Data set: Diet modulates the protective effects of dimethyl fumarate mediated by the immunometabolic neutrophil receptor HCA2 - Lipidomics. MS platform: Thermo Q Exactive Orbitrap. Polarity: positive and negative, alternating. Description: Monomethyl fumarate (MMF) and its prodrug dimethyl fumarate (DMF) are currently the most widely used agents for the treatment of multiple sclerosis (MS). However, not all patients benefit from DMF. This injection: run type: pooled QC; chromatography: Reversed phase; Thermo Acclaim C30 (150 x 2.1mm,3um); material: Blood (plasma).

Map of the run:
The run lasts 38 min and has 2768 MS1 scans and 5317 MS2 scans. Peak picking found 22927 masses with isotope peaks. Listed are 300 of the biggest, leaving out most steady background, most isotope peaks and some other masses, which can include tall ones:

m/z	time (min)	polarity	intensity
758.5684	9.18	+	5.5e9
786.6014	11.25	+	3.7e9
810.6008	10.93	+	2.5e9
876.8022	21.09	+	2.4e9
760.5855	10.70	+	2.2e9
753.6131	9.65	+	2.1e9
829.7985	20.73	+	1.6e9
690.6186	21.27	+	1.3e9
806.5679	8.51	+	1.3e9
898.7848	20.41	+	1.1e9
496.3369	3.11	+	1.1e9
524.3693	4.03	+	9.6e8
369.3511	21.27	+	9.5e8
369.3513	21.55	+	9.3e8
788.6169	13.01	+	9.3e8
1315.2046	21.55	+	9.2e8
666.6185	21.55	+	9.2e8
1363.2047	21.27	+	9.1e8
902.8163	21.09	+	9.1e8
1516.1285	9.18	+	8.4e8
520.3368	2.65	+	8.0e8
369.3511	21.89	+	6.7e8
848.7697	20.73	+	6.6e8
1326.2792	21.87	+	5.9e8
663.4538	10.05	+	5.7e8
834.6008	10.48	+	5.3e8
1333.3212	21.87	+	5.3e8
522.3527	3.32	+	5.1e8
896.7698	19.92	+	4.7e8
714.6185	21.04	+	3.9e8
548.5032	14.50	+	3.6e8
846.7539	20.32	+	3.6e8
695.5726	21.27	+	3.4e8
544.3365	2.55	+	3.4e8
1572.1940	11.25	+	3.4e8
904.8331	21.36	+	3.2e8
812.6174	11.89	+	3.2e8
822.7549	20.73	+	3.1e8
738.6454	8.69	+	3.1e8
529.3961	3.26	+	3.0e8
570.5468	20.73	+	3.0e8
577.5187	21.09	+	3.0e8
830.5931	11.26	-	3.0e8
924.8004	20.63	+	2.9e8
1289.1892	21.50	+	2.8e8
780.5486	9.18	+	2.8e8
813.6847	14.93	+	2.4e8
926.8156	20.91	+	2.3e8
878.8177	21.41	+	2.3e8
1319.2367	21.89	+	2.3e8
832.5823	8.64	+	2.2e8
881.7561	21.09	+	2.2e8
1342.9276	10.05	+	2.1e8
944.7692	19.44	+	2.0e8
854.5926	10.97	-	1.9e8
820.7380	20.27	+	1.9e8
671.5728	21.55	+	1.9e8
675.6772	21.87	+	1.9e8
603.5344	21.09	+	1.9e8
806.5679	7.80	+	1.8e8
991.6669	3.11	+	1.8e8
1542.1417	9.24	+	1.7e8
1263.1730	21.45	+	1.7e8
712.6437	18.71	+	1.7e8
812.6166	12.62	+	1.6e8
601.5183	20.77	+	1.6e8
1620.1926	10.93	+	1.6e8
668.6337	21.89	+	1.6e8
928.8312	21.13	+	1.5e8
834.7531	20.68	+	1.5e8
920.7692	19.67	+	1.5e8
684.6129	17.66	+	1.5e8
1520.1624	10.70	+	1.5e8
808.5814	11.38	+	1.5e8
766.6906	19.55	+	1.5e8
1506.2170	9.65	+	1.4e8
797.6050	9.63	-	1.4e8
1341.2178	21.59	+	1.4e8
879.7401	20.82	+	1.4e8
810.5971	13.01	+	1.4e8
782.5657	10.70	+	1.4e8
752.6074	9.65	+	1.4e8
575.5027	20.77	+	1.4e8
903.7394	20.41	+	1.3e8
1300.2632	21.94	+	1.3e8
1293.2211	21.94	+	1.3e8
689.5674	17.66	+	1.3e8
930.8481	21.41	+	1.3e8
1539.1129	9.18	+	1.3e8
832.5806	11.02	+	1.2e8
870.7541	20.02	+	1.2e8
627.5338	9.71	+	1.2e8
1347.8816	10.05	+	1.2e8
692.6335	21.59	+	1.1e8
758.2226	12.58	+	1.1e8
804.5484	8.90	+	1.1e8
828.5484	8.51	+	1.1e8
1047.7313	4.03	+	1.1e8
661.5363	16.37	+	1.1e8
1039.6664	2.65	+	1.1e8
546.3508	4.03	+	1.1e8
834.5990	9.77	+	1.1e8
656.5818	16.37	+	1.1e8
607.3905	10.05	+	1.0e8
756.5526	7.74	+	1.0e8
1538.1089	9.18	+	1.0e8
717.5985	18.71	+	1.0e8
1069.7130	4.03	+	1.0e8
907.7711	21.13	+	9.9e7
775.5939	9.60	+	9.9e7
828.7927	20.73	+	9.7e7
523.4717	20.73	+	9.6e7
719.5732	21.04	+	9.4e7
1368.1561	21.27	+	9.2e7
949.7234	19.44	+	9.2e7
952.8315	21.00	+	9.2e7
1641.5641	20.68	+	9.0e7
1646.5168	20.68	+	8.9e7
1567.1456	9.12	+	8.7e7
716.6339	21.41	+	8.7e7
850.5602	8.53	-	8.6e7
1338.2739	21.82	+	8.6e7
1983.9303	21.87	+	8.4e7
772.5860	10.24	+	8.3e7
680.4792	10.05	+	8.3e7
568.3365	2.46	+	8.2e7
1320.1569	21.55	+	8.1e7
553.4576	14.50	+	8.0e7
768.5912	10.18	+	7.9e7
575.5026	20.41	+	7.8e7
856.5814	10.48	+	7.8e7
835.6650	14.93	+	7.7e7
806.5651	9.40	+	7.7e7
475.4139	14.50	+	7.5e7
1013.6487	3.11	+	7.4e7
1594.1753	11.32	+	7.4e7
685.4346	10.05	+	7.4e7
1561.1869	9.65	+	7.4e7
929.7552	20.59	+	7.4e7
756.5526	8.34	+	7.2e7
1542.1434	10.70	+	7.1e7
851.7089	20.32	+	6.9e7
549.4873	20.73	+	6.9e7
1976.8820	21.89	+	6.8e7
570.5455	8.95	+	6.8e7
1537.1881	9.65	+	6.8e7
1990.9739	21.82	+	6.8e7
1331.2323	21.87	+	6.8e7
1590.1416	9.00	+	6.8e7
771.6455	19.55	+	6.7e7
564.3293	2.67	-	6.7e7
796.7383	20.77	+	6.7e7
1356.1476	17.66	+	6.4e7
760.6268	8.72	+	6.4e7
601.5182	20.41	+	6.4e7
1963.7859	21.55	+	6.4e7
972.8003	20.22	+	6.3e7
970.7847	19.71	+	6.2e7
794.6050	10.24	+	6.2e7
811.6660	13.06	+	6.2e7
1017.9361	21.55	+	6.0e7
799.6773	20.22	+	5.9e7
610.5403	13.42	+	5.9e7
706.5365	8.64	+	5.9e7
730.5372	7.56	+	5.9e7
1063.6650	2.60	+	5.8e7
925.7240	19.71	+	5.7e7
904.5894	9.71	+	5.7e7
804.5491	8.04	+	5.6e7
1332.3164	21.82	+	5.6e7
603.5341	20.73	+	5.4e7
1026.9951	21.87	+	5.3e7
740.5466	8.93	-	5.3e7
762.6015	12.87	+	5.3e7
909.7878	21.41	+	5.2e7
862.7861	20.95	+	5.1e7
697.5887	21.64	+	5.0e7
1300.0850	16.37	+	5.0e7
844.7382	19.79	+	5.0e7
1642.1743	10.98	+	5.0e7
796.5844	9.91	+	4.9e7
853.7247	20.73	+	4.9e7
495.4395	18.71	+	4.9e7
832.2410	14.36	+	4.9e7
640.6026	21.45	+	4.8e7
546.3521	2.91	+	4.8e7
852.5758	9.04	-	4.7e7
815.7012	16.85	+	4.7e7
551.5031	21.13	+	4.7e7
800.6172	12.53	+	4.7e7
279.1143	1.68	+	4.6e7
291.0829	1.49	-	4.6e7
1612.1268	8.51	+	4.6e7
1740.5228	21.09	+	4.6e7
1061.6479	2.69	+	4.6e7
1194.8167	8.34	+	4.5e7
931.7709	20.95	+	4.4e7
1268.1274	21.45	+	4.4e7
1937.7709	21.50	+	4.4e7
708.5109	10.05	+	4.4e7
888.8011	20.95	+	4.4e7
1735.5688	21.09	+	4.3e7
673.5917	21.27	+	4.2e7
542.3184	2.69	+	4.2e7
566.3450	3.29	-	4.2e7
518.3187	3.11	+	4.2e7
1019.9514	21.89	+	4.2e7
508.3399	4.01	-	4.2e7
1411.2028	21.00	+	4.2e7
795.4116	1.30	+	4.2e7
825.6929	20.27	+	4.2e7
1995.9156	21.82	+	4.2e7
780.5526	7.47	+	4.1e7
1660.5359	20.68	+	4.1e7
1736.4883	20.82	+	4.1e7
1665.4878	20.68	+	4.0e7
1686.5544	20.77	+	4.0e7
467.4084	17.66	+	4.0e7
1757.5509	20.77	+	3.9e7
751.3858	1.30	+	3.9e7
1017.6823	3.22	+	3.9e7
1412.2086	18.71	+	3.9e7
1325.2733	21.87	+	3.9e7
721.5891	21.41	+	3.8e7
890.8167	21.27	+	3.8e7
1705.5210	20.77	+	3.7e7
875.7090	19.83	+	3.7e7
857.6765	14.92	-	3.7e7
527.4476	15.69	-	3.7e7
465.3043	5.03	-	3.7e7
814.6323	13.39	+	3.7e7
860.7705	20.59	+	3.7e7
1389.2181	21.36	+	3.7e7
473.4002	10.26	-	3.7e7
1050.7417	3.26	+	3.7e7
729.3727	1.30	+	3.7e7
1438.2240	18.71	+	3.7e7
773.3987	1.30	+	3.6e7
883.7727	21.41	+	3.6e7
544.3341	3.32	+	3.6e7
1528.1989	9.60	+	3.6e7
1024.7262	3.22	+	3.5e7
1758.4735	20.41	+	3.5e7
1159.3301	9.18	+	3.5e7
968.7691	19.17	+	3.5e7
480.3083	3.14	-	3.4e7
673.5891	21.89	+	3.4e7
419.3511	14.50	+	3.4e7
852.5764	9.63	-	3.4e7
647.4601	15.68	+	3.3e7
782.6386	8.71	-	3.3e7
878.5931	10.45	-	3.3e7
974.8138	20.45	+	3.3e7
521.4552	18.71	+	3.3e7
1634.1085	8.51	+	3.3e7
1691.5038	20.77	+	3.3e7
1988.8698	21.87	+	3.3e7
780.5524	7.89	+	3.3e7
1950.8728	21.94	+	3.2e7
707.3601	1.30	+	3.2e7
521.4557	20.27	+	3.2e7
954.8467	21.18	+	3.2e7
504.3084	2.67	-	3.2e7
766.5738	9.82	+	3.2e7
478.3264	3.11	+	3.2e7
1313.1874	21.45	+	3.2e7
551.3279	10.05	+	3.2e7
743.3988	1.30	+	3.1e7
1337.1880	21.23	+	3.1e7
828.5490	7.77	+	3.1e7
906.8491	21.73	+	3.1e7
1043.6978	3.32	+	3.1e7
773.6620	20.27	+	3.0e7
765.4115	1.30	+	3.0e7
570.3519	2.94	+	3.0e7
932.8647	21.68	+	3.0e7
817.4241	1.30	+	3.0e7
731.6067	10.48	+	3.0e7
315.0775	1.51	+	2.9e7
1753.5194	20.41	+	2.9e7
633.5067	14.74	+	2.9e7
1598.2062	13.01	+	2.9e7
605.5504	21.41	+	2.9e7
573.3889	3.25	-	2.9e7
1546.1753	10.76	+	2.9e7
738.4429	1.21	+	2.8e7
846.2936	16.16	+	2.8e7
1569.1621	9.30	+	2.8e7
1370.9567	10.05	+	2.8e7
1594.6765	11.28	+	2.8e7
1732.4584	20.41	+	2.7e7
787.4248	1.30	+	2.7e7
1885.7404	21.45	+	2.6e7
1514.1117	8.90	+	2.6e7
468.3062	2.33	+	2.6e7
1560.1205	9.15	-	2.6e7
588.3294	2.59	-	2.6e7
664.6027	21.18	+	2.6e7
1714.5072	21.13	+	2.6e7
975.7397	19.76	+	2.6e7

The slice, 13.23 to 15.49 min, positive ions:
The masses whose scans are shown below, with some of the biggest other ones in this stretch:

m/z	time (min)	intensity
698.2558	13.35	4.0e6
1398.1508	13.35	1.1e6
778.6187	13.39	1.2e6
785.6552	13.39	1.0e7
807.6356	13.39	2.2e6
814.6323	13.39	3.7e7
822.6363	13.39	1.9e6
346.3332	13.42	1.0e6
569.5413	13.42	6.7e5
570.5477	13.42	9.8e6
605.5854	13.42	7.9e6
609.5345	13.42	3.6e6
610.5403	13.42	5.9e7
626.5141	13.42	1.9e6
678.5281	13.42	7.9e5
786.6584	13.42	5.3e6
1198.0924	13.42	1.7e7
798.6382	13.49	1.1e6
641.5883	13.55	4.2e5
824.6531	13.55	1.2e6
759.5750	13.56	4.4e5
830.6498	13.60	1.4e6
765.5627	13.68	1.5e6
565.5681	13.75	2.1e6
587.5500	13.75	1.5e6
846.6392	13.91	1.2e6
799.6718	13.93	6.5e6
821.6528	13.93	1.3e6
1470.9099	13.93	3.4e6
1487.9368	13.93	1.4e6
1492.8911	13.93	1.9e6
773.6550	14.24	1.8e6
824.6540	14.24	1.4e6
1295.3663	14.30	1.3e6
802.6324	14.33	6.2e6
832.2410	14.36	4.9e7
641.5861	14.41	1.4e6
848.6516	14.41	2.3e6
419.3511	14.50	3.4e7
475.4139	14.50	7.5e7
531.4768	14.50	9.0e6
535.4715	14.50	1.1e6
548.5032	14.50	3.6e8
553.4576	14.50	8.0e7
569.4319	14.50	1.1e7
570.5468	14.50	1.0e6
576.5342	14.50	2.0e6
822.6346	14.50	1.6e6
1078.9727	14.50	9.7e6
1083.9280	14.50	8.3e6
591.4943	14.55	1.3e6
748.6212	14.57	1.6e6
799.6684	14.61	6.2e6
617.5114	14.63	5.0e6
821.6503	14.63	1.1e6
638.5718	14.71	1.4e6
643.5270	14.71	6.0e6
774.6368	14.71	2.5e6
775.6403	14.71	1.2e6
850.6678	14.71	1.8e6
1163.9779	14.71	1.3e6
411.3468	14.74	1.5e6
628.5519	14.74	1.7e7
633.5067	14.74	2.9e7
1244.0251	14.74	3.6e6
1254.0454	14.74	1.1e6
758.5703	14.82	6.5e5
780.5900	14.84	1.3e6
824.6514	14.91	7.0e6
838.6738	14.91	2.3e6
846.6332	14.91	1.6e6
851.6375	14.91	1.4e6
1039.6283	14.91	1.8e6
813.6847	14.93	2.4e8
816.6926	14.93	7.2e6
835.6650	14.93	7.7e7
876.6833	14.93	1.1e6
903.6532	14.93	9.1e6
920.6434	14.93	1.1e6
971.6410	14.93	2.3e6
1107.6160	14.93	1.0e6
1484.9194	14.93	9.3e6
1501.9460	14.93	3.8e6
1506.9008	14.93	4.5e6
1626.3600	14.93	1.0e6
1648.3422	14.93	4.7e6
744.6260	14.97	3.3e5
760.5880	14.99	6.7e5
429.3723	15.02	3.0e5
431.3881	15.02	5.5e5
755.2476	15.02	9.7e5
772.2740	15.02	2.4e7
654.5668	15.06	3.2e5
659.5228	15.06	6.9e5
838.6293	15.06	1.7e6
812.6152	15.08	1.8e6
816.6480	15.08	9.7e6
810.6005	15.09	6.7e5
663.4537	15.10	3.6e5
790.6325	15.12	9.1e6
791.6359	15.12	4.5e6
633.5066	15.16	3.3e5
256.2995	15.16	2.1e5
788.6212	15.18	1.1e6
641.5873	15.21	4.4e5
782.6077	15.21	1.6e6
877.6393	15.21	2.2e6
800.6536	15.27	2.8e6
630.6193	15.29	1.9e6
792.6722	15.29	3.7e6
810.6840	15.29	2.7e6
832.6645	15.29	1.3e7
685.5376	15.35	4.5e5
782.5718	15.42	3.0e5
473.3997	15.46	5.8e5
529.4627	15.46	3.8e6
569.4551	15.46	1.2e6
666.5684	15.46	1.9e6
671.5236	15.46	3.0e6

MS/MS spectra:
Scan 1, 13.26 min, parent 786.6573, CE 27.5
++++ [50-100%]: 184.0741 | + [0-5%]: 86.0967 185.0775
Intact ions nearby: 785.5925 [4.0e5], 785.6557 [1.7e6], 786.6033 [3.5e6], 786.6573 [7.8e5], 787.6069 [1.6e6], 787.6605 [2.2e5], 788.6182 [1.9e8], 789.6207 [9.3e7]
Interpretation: Likely the lipid SM 40:2;O2 (C45H89N2O6P, [M+H]+). The selected precursor is its M+1 isotope peak. The spectrum may be mixed.

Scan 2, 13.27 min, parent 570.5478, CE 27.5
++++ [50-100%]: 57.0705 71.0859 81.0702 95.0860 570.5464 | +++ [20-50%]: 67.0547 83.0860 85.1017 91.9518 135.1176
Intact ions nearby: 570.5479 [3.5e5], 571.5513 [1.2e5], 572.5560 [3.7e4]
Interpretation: Ranked ion formulas (unconfirmed): C35H72NO4+ 0.61.

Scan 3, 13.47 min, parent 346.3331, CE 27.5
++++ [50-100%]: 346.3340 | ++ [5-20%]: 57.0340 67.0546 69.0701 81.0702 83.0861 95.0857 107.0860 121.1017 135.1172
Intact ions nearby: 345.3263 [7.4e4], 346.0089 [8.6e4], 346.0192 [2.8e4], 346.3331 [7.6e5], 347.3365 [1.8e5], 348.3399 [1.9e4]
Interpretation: Ranked ion formulas (unconfirmed): C20H44NO3+ 0.29.

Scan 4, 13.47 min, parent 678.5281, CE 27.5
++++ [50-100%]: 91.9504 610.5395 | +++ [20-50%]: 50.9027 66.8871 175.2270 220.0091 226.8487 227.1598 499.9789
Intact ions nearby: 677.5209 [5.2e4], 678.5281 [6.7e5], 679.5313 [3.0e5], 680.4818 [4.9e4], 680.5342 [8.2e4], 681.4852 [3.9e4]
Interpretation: Reads as inorganic or metal-containing ion.

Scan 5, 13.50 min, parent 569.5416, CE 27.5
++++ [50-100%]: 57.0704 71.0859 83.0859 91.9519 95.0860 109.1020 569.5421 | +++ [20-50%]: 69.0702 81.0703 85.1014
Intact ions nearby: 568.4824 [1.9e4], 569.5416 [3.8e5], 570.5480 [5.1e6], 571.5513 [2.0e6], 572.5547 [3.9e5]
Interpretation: Not annotated.

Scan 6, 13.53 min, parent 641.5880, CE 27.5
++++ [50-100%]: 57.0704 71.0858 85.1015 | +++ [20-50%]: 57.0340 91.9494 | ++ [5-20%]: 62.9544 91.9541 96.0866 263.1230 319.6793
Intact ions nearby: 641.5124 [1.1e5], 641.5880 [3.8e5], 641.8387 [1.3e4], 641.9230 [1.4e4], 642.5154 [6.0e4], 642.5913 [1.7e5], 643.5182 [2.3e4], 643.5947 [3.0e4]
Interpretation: Ranked ion formulas (unconfirmed): C43H77O3+ 0.43.

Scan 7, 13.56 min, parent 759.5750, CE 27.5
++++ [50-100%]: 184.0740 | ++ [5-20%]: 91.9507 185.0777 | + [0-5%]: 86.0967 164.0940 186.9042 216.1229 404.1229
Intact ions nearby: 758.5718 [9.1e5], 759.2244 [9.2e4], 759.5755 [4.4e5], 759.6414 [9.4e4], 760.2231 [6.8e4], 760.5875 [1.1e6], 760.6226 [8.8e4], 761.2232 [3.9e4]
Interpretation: Likely the lipid PC 34:2 (C42H80NO8P, [M+H]+). The selected precursor is its M+1 isotope peak.

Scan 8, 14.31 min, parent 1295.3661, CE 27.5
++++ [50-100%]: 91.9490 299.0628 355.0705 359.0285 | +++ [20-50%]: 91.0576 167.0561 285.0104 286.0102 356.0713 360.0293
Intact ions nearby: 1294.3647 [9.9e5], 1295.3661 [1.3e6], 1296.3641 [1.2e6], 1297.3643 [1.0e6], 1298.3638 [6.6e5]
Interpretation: Reads as siloxane background ion.

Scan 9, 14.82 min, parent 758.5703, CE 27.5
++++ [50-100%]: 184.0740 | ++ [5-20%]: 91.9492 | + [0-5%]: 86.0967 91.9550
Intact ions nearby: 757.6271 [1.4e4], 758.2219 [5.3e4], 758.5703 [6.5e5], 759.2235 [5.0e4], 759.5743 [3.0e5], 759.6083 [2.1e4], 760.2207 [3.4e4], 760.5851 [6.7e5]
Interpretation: Fragments: 184.0740 C5H15NO4P+, 86.0967 C5H12N+. phosphatidylcholine; PC 34:2; C42H80NO8P; [M+H]+.

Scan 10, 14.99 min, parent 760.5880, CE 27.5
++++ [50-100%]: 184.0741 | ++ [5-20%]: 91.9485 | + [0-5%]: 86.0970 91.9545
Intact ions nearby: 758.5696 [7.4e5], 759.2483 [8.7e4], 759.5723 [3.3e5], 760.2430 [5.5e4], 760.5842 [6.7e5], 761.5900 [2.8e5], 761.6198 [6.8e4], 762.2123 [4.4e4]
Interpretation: phosphatidylcholine; PC 34:1; C42H82NO8P; [M+H]+.

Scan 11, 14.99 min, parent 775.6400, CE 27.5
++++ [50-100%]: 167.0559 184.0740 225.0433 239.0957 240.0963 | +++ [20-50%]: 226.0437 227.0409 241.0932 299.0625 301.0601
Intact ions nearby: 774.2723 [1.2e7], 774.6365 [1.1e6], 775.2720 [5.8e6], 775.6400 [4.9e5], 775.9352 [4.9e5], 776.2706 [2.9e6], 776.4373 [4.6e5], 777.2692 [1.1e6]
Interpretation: Ion formula C44H89NO7P+; adduct and structure open. The selected precursor is its M+1 isotope peak. The spectrum may be mixed.

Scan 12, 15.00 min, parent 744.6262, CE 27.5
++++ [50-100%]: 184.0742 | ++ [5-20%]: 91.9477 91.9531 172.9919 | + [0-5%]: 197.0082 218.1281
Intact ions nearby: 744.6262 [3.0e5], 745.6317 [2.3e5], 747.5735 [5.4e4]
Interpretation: A weak lead: PC O-35:0, C43H88NO7P, [M+H-H2O]+.

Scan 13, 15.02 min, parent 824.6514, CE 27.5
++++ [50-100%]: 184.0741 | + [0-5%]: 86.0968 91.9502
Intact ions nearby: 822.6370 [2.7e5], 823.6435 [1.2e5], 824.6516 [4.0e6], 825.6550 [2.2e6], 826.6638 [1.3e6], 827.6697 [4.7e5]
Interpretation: Likely formula C48H90NO7P ([M+H]+, ion C48H91NO7P+).

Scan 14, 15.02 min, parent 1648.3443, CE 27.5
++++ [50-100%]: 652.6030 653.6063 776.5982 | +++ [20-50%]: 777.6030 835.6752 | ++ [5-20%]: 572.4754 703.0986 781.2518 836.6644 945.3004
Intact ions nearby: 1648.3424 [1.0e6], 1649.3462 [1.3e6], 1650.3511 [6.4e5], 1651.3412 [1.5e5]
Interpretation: Tentative composition C94H186N4NaO12P2+. This ion alone may not settle the call. Much of the strong signal is not assigned to this ion.

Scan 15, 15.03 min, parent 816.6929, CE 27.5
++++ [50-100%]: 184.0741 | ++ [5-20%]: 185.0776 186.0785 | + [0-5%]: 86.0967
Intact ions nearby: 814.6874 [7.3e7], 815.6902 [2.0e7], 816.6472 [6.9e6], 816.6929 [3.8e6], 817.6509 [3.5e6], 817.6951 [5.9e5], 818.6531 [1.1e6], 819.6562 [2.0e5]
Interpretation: Tentative composition C46H95N3O6P+. This ion alone may not settle the call. The spectrum may be mixed.

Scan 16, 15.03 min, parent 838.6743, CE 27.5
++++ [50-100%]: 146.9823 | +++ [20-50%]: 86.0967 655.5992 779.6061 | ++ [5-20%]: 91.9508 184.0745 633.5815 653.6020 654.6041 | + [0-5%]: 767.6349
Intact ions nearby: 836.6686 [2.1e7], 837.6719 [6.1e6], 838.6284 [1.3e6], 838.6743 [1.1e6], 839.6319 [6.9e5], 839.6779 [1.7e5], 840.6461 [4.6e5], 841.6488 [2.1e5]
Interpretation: Tentative composition C46H94N3NaO6P+. This ion alone may not settle the call. The spectrum may be mixed.

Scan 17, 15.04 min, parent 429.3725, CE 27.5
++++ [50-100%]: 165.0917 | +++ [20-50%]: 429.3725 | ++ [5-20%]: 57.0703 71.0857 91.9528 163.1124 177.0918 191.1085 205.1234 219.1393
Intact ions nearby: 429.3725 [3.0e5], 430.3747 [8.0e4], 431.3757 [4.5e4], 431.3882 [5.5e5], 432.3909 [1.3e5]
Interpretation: Ion formula C29H49O2+; adduct and structure open. Likely class: Prenol lipids.
Possible structures (probability):
- 0.12 Cc1c(C)c2c(c(C)c1O)C=CC(C)(CCCC(C)CCCC(C)CCCC(C)C)O2 as [M+H]+
- 0.09 Tocopherylquinone, CC1=C(C)C(=O)C(CCC(C)(O)CCCC(C)CCCC(C)CCCC(C)C)=C(C)C1=O as [M+H-H2O]+
- 0.04 Cc1c(C)c2c(c(C)c1O)CCC(C)(CCCC(C)CCCC(C)CCCC(C)(C)O)O2 as [M+H-H2O]+
- 0.03 13-hydroxy-alpha-tocopherol, Cc1c(C)c2c(c(C)c1O)CCC(C)(CCCC(C)CCCC(C)CCCC(C)CO)O2 as [M+H-H2O]+
- 0.72 something else

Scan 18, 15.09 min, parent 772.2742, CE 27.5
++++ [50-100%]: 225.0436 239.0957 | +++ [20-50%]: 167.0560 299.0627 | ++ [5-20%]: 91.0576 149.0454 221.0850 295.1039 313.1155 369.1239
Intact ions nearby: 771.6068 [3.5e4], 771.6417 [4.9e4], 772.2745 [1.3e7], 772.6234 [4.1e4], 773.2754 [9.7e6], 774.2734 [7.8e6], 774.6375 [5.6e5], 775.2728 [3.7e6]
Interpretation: Reads as siloxane background ion.

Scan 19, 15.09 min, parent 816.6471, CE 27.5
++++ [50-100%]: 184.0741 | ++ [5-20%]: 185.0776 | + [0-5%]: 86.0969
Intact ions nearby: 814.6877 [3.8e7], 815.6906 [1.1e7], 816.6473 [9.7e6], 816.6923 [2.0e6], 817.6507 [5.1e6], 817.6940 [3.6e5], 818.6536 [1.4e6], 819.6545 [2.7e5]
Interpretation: Lipid: PC 38:1 (C46H90NO8P, [M+H]+).

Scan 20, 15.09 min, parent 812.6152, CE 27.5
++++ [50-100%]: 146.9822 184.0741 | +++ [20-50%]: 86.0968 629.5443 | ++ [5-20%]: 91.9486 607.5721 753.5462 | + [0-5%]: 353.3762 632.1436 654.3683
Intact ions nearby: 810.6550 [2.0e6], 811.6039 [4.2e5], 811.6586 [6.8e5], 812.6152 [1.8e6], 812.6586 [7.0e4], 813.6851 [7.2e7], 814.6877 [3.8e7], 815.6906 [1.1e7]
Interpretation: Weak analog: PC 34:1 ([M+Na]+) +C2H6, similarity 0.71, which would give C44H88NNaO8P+. Losses from the precursor: C3H9N to 753.5462.

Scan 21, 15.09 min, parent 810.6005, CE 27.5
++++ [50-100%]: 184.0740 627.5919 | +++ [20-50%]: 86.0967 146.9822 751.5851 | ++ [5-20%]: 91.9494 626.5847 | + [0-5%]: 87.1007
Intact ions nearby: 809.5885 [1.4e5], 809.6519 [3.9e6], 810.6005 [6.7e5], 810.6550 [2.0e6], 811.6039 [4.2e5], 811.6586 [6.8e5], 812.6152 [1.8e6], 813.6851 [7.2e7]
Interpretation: Assigned product ions: 627.5919 C39H79O5+, 184.0740 C5H15NO4P+, 86.0967 C5H12N+. Likely formula C46H84NO8P ([M+H]+, ion C46H85NO8P+). Likely class: Glycerophospholipids. The spectrum may be mixed.

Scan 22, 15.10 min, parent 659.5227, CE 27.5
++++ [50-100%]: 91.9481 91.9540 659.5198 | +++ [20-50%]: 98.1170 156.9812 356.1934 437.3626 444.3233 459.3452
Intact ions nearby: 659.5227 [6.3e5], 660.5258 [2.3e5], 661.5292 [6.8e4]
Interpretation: Ion formula C39H72NaO6+; adduct and structure open. This scan alone may not settle the call.

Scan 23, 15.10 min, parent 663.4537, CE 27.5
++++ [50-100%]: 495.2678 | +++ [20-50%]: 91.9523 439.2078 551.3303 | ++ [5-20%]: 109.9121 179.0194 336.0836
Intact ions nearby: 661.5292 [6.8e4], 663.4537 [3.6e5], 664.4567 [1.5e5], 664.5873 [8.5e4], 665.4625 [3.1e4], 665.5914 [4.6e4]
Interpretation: Likely Tris(2,4-di-tert-butylphenyl)phosphate, CC(C)(C)c1ccc(OP(=O)(Oc2ccc(C(C)(C)C)cc2C(C)(C)C)Oc2ccc(C(C)(C)C)cc2C(C)(C)C)c(C(C)(C)C)c1 or a close isomer (C42H63O4P, [M+H]+).
Possible structures for C42H63O4P [M+H]+ (probability):
- 0.38 Tris(2,4-di-tert-butylphenyl)phosphate, CC(C)(C)c1ccc(OP(=O)(Oc2ccc(C(C)(C)C)cc2C(C)(C)C)Oc2ccc(C(C)(C)C)cc2C(C)(C)C)c(C(C)(C)C)c1
- 0.04 tris(3,5-ditert-butylphenyl) phosphate, CC(C)(C)c1cc(OP(=O)(Oc2cc(C(C)(C)C)cc(C(C)(C)C)c2)Oc2cc(C(C)(C)C)cc(C(C)(C)C)c2)cc(C(C)(C)C)c1
- 0.58 something else

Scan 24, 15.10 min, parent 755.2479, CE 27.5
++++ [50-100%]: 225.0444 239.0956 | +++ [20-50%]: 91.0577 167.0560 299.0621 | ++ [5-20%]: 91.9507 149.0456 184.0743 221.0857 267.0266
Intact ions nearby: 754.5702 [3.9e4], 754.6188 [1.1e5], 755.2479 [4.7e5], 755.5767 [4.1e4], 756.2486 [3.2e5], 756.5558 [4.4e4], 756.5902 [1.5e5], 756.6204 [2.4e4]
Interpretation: Reads as siloxane background ion.

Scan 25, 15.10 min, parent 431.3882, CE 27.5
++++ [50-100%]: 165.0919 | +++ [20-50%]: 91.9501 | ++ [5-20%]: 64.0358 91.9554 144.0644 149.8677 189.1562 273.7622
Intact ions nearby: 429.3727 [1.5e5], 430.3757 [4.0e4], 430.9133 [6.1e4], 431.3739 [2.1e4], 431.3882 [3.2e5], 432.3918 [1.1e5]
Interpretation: Tentative composition C29H51O2+.

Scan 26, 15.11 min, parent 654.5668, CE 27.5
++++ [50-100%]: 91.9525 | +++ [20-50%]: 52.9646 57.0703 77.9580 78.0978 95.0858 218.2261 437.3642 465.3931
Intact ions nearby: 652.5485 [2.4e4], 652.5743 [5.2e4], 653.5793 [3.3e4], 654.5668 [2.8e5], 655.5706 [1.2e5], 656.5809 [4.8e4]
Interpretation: Peaks explained: 465.3931 C29H53O4+, 437.3642 C27H49O4+, 95.0858 C7H11+, 57.0703 C4H9+. Tentative composition C39H76NO6+. Much of the strong signal is not assigned to this ion.

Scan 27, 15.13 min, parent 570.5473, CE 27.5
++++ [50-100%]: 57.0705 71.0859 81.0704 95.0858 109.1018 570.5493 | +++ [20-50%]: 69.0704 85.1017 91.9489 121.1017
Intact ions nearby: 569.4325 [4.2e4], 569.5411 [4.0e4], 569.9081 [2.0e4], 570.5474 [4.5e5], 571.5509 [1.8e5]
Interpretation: Ranked ion formulas (unconfirmed): C35H72NO4+ 0.50.

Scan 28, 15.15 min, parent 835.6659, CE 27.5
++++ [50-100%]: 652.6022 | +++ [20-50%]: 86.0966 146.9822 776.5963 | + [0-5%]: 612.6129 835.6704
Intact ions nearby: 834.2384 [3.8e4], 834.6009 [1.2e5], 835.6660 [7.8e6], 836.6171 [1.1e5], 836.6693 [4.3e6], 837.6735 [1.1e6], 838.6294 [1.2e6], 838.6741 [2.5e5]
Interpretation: Fragments: 776.5963 C44H84NNaO6P+, 146.9822 C2H5NaO4P+, 86.0966 C5H12N+. Lipid SM 42:2;O2 (C47H93N2O6P, [M+Na]+); chains and positions are not fixed.

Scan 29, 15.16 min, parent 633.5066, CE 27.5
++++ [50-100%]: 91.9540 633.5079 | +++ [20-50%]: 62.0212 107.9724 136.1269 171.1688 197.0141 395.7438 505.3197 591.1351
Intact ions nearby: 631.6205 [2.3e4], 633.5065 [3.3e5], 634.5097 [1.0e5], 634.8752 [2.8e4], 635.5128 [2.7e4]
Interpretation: Tentative composition C37H70NaO6+. This scan alone may not settle the call. Much of the strong signal is not assigned to this ion.

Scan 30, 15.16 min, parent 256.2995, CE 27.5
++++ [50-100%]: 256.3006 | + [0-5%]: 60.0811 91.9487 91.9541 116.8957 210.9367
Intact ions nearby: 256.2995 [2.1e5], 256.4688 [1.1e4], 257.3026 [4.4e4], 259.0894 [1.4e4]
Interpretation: Ion formula C17H38N+; adduct and structure open.

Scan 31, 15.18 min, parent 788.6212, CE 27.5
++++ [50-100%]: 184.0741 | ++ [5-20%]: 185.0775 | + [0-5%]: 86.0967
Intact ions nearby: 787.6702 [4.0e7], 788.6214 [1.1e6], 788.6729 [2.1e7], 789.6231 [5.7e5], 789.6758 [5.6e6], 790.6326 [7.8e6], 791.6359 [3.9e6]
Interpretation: Likely formula C44H86NO8P ([M+H]+, ion C44H87NO8P+). Likely class: Glycerophospholipids.

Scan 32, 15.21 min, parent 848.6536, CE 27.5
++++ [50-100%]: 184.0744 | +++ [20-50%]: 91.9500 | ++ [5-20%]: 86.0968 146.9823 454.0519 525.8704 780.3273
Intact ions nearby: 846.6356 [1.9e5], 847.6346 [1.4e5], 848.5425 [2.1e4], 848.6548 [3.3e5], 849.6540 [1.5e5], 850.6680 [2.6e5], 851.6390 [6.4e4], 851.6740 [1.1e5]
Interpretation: Tentative composition C48H92NNaO7P+. This ion alone may not settle the call.

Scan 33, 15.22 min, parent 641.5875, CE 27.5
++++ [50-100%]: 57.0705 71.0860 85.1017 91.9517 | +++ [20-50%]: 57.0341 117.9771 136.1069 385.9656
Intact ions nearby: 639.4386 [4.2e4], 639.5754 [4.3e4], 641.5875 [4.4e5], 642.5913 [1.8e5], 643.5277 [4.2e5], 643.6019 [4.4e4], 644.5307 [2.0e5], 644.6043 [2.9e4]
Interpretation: Not annotated.

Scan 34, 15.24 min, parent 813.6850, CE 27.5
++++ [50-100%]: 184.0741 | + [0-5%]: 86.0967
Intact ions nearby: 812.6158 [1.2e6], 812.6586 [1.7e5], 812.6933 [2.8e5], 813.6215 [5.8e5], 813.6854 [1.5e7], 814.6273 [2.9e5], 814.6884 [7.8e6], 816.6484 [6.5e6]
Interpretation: Appears at about the same time as scan 28, and together they fit one molecule, C47H93N2O6P, as [M+Na]+ there and [M+H]+ here. The ion is then C47H94N2O6P+.

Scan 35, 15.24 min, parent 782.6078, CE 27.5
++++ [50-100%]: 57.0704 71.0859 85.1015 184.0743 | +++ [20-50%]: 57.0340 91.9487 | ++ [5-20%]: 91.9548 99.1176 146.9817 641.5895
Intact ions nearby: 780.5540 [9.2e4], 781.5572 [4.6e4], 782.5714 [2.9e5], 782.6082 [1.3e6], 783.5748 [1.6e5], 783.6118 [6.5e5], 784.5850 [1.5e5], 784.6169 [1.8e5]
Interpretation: Losses from the precursor: C2H8NO4P to 641.5895.

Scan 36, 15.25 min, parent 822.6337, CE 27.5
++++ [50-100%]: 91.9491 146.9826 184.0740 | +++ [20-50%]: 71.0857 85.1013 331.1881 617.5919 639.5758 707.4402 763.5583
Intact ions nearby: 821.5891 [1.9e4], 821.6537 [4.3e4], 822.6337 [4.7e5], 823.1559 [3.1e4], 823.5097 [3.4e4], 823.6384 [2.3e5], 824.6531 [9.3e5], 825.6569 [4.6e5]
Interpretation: Tentative composition C46H90NNaO7P+.

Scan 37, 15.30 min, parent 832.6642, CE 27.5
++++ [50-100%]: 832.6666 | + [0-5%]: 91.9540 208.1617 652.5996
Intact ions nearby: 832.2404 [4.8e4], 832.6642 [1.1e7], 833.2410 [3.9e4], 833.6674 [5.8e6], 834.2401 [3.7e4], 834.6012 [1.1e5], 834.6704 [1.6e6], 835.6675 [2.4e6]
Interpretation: Tentative composition C48H91NNaO8+. This ion alone may not settle the call.

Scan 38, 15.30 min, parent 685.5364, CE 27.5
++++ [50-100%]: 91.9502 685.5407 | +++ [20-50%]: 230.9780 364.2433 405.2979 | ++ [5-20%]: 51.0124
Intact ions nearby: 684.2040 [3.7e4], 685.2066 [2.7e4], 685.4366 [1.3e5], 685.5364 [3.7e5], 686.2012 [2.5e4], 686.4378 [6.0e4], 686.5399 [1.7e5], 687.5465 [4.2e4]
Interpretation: Tentative composition C41H74NaO6+. This ion alone may not settle the call.

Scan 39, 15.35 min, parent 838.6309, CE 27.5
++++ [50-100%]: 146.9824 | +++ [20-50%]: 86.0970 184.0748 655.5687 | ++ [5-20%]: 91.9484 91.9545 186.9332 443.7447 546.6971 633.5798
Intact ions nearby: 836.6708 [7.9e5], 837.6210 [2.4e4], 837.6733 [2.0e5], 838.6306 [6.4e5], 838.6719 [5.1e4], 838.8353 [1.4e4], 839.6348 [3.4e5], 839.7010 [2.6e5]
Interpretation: This mass peaks at the same time as that of scan 19, and together they fit one molecule, C46H90NO8P, as [M+H]+ there and [M+Na]+ here. Likely the lipid PC 38:1 (C46H90NO8P, [M+Na]+). This ion alone may not settle the call.

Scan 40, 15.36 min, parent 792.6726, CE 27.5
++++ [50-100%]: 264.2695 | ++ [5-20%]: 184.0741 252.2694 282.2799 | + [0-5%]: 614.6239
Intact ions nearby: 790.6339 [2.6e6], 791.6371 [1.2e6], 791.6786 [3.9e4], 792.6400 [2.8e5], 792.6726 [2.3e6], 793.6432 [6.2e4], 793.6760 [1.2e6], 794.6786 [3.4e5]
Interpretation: Fragments: 282.2799 C18H36NO+, 264.2695 C18H34N+, 252.2694 C17H34N+. Likely the lipid HexCer 42:2;O2 (C48H91NO8, [M+H-H2O]+).

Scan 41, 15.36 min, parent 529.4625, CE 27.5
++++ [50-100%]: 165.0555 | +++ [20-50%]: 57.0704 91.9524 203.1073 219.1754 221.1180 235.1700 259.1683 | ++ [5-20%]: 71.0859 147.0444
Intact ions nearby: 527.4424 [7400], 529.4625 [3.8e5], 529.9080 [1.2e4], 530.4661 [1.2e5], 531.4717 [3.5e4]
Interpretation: No confident match or formula.

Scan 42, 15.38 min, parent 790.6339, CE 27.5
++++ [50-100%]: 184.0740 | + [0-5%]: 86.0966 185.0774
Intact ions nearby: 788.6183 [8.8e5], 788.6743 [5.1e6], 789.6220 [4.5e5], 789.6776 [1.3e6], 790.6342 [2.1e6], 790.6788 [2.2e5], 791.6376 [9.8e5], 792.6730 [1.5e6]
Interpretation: Fragments are those of a phosphatidylcholine. Mass fits PC 36:0, C44H88NO8P, as [M+H]+.

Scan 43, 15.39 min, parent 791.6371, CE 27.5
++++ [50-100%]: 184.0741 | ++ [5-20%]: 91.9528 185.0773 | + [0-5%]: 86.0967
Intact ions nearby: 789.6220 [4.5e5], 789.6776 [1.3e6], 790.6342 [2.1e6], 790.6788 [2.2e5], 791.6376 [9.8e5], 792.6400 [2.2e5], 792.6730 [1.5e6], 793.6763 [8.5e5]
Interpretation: Ion formula C44H89NO8P+; adduct and structure open. The selected precursor is its M+1 isotope peak.

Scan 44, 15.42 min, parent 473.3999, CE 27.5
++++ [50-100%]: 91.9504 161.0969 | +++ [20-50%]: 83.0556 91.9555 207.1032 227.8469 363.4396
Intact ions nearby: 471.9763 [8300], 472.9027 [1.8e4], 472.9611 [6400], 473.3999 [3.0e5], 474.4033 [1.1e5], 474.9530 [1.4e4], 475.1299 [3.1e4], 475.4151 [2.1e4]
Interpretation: Tentative composition C31H53O3+. This scan alone may not settle the call. Much of the strong signal is not assigned to this ion.

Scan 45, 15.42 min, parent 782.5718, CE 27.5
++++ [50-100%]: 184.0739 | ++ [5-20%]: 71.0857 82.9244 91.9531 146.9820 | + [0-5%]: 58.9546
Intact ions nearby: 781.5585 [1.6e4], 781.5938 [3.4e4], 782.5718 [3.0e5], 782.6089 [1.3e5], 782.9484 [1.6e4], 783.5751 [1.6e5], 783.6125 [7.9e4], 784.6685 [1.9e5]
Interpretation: Fragments: 184.0739 C5H15NO4P+, 71.0857 C5H11+. Likely formula C44H80NO8P ([M+H]+, ion C44H81NO8P+). Likely class: Glycerophospholipids.

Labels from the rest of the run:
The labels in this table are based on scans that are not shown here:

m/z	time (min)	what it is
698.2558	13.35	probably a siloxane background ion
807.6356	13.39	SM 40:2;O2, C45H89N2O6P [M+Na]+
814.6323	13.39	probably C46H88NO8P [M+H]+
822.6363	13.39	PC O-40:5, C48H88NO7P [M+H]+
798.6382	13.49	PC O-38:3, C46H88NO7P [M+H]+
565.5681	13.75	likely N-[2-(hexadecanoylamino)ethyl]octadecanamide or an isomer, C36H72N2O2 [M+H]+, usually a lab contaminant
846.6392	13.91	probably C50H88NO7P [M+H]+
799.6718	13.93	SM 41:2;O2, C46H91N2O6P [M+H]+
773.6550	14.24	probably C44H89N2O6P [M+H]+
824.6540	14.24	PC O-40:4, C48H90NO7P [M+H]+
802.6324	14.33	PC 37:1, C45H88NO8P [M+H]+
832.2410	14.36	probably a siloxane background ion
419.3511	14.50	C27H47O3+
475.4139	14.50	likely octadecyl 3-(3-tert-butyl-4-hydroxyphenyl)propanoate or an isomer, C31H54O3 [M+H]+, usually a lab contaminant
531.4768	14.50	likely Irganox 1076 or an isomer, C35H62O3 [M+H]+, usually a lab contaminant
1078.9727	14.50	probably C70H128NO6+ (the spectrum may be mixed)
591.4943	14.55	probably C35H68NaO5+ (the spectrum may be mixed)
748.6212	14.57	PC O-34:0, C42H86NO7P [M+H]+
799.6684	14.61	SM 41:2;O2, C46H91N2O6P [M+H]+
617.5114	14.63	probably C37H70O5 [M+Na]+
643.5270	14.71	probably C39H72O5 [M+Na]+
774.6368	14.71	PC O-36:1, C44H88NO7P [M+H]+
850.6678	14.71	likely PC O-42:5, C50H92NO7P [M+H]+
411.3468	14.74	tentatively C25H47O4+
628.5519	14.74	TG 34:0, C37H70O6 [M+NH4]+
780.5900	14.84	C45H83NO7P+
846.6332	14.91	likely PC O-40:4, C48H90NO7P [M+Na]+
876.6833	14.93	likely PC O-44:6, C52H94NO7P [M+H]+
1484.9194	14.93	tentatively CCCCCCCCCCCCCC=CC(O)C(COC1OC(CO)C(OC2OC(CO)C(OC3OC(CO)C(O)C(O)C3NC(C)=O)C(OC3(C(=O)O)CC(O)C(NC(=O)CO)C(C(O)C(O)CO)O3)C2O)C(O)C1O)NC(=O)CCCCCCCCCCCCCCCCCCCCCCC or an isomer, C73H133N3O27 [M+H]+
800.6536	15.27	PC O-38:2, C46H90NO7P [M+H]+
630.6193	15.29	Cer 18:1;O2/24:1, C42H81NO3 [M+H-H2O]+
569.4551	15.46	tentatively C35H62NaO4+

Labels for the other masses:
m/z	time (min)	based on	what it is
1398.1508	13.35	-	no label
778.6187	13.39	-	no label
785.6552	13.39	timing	probably [M+H]+ of the molecule that gives 807.6356 (SM 40:2;O2)
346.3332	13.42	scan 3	no label
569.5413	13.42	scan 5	no label
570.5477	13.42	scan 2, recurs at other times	no label (perhaps background, or a peak's tail)
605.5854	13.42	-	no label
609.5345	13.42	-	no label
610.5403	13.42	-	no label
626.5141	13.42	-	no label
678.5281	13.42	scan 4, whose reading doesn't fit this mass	no label
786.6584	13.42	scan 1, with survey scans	probably an isotope peak of 785.6552
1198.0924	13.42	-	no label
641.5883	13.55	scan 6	no label
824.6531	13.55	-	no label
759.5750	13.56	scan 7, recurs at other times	perhaps an isotope peak of C42H81NO8P+ (perhaps background, or a peak's tail)
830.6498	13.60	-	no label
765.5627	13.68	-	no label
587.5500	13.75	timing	probably [M+Na]+ of the molecule that gives 565.5681 (likely N-[2-(hexadecanoylamino)ethyl]octadecanamide or an isomer), usually a lab contaminant
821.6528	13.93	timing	probably [M+Na]+ of the molecule that gives 799.6718 (SM 41:2;O2)
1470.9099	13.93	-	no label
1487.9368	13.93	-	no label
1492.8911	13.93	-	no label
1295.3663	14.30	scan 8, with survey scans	probably an isotope peak of 1294.3656
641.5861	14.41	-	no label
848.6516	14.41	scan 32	tentatively C48H92NNaO7P+
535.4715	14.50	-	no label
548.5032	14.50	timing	probably [M+NH4]+ of the molecule that gives 531.4768 (likely Irganox 1076 or an isomer), usually a lab contaminant
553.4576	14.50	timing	probably [M+Na]+ of the molecule that gives 531.4768 (likely Irganox 1076 or an isomer), usually a lab contaminant
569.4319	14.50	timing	probably [M+K]+ of the molecule that gives 531.4768 (likely Irganox 1076 or an isomer), usually a lab contaminant
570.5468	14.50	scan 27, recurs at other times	no label (perhaps background, or a peak's tail)
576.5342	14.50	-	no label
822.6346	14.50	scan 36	tentatively C46H90NNaO7P+
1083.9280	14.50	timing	probably [2M+Na]+ of the molecule that gives 531.4768 (likely Irganox 1076 or an isomer), usually a lab contaminant
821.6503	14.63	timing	probably [M+Na]+ of the molecule that gives 799.6684 (SM 41:2;O2)
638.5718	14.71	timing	probably [M+NH4]+ of the molecule that gives 643.5270 (C39H72O5)
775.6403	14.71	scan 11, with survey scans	probably an isotope peak of 774.6368
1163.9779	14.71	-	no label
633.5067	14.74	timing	probably [M+Na]+ of the molecule that gives 628.5519 (TG 34:0)
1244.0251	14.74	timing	probably [2M+Na]+ of the molecule that gives 628.5519 (TG 34:0)
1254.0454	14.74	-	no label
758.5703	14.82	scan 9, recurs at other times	PC 34:2, C42H80NO8P [M+H]+ (perhaps background, or a peak's tail)
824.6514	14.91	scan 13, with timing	probably [M+H]+ of the molecule that gives 846.6332 (likely PC O-40:4)
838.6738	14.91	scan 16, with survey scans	probably an isotope peak of 835.6650, and not the ion that its scan alone suggests
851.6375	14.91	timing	probably [M+K]+ of the molecule that gives 835.6650 (SM 42:2;O2)
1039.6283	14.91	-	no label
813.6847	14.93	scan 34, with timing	probably [M+H]+ of the molecule that gives 835.6650 (SM 42:2;O2)
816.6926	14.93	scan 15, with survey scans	probably an isotope peak of 813.6847, and not the ion that its scan alone suggests
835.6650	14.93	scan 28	SM 42:2;O2, C47H93N2O6P [M+Na]+
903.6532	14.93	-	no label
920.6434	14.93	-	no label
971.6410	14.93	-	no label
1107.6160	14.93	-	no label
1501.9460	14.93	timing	probably [M+NH4]+ of the molecule that gives 1484.9194 (C73H133N3O27)
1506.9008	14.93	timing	probably [M+Na]+ of the molecule that gives 1484.9194 (C73H133N3O27)
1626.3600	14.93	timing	probably [2M+H]+ of the molecule that gives 835.6650 (SM 42:2;O2)
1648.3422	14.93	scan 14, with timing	probably [2M+Na]+ of the molecule that gives 835.6650 (SM 42:2;O2)
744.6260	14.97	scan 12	tentatively PC O-35:0, C43H88NO7P [M+H-H2O]+
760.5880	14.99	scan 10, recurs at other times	PC 34:1, C42H82NO8P [M+H]+ (perhaps background, or a peak's tail)
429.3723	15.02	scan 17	C29H49O2+
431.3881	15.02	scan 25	tentatively C29H51O2+
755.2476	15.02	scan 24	probably a siloxane background ion
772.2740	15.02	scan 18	probably a siloxane background ion
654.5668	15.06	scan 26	tentatively C39H76NO6+ (the spectrum may be mixed)
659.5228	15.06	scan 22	probably C39H72NaO6+
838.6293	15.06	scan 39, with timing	probably [M+Na]+ of the molecule that gives 816.6480 (PC 38:1)
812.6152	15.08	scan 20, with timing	probably [M+Na]+ of the molecule that gives 790.6325 (PC 36:0)
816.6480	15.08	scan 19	PC 38:1, C46H90NO8P [M+H]+
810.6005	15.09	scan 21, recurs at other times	probably C46H84NO8P [M+H]+ (the spectrum may be mixed) (perhaps background, or a peak's tail)
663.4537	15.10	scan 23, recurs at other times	likely Tris(2,4-di-tert-butylphenyl)phosphate or an isomer, C42H63O4P [M+H]+, usually a lab contaminant (perhaps background, or a peak's tail)
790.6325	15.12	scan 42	PC 36:0, C44H88NO8P [M+H]+
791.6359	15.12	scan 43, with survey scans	probably an isotope peak of 790.6325
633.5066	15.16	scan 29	tentatively C37H70NaO6+ (the spectrum may be mixed)
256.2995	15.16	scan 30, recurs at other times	probably C17H38N+ (perhaps background, or a peak's tail)
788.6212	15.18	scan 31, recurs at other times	probably C44H86NO8P [M+H]+ (perhaps background, or a peak's tail)
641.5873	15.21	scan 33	no label
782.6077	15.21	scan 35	no label
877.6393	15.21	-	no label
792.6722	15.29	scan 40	likely HexCer 42:2;O2, C48H91NO8 [M+H-H2O]+
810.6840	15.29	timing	probably [M+H]+ of the molecule that gives 792.6722 (likely HexCer 42:2;O2)
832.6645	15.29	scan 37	tentatively C48H91NNaO8+
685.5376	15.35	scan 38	tentatively C41H74NaO6+
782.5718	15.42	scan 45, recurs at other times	probably C44H80NO8P [M+H]+ (perhaps background, or a peak's tail)
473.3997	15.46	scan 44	tentatively C31H53O3+ (the spectrum may be mixed)
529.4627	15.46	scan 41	no label
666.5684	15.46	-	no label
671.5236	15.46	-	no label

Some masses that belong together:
- At 13.39 min, 2 masses probably come from one molecule, SM 40:2;O2 (C45H89N2O6P): 807.6356 [M+Na]+ and 785.6552 [M+H]+.
- At 13.75 min, 2 masses probably come from one molecule, likely N-[2-(hexadecanoylamino)ethyl]octadecanamide or an isomer (C36H72N2O2), usually a lab contaminant: 565.5681 [M+H]+ and 587.5500 [M+Na]+.
- At 13.93 min, 2 masses probably come from one molecule, SM 41:2;O2 (C46H91N2O6P): 799.6718 [M+H]+ and 821.6528 [M+Na]+.
- At 14.50 min, 5 masses probably come from one molecule, likely Irganox 1076 or an isomer (C35H62O3), usually a lab contaminant: 531.4768 [M+H]+, 553.4576 [M+Na]+, 548.5032 [M+NH4]+, 569.4319 [M+K]+ and 1083.9280 [2M+Na]+.
- At 14.61 min, 2 masses probably come from one molecule, SM 41:2;O2 (C46H91N2O6P): 799.6684 [M+H]+ and 821.6503 [M+Na]+.
- At 14.71 min, 2 masses probably come from one molecule, C39H72O5: 643.5270 [M+Na]+ and 638.5718 [M+NH4]+.
- At 14.74 min, 3 masses probably come from one molecule, TG 34:0 (C37H70O6): 628.5519 [M+NH4]+, 633.5067 [M+Na]+ and 1244.0251 [2M+Na]+.
- At 14.91 min, 2 masses probably come from one molecule, likely PC O-40:4 (C48H90NO7P): 846.6332 [M+Na]+ and 824.6514 [M+H]+.
- At 14.93 min, 5 masses probably come from one molecule, SM 42:2;O2 (C47H93N2O6P): 835.6650 [M+Na]+, 813.6847 [M+H]+, 851.6375 [M+K]+, 1626.3600 [2M+H]+ and 1648.3422 [2M+Na]+.
- At 14.93 min, 3 masses probably come from one molecule, tentatively CCCCCCCCCCCCCC=CC(O)C(COC1OC(CO)C(OC2OC(CO)C(OC3OC(CO)C(O)C(O)C3NC(C)=O)C(OC3(C(=O)O)CC(O)C(NC(=O)CO)C(C(O)C(O)CO)O3)C2O)C(O)C1O)NC(=O)CCCCCCCCCCCCCCCCCCCCCCC or an isomer (C73H133N3O27): 1484.9194 [M+H]+, 1506.9008 [M+Na]+ and 1501.9460 [M+NH4]+.
- At 15.08 min, 2 masses probably come from one molecule, PC 38:1 (C46H90NO8P): 816.6480 [M+H]+ and 838.6293 [M+Na]+.
- At 15.12 min, 2 masses probably come from one molecule, PC 36:0 (C44H88NO8P): 790.6325 [M+H]+ and 812.6152 [M+Na]+.
- At 15.29 min, 2 masses probably come from one molecule, likely HexCer 42:2;O2 (C48H91NO8): 792.6722 [M+H-H2O]+ and 810.6840 [M+H]+.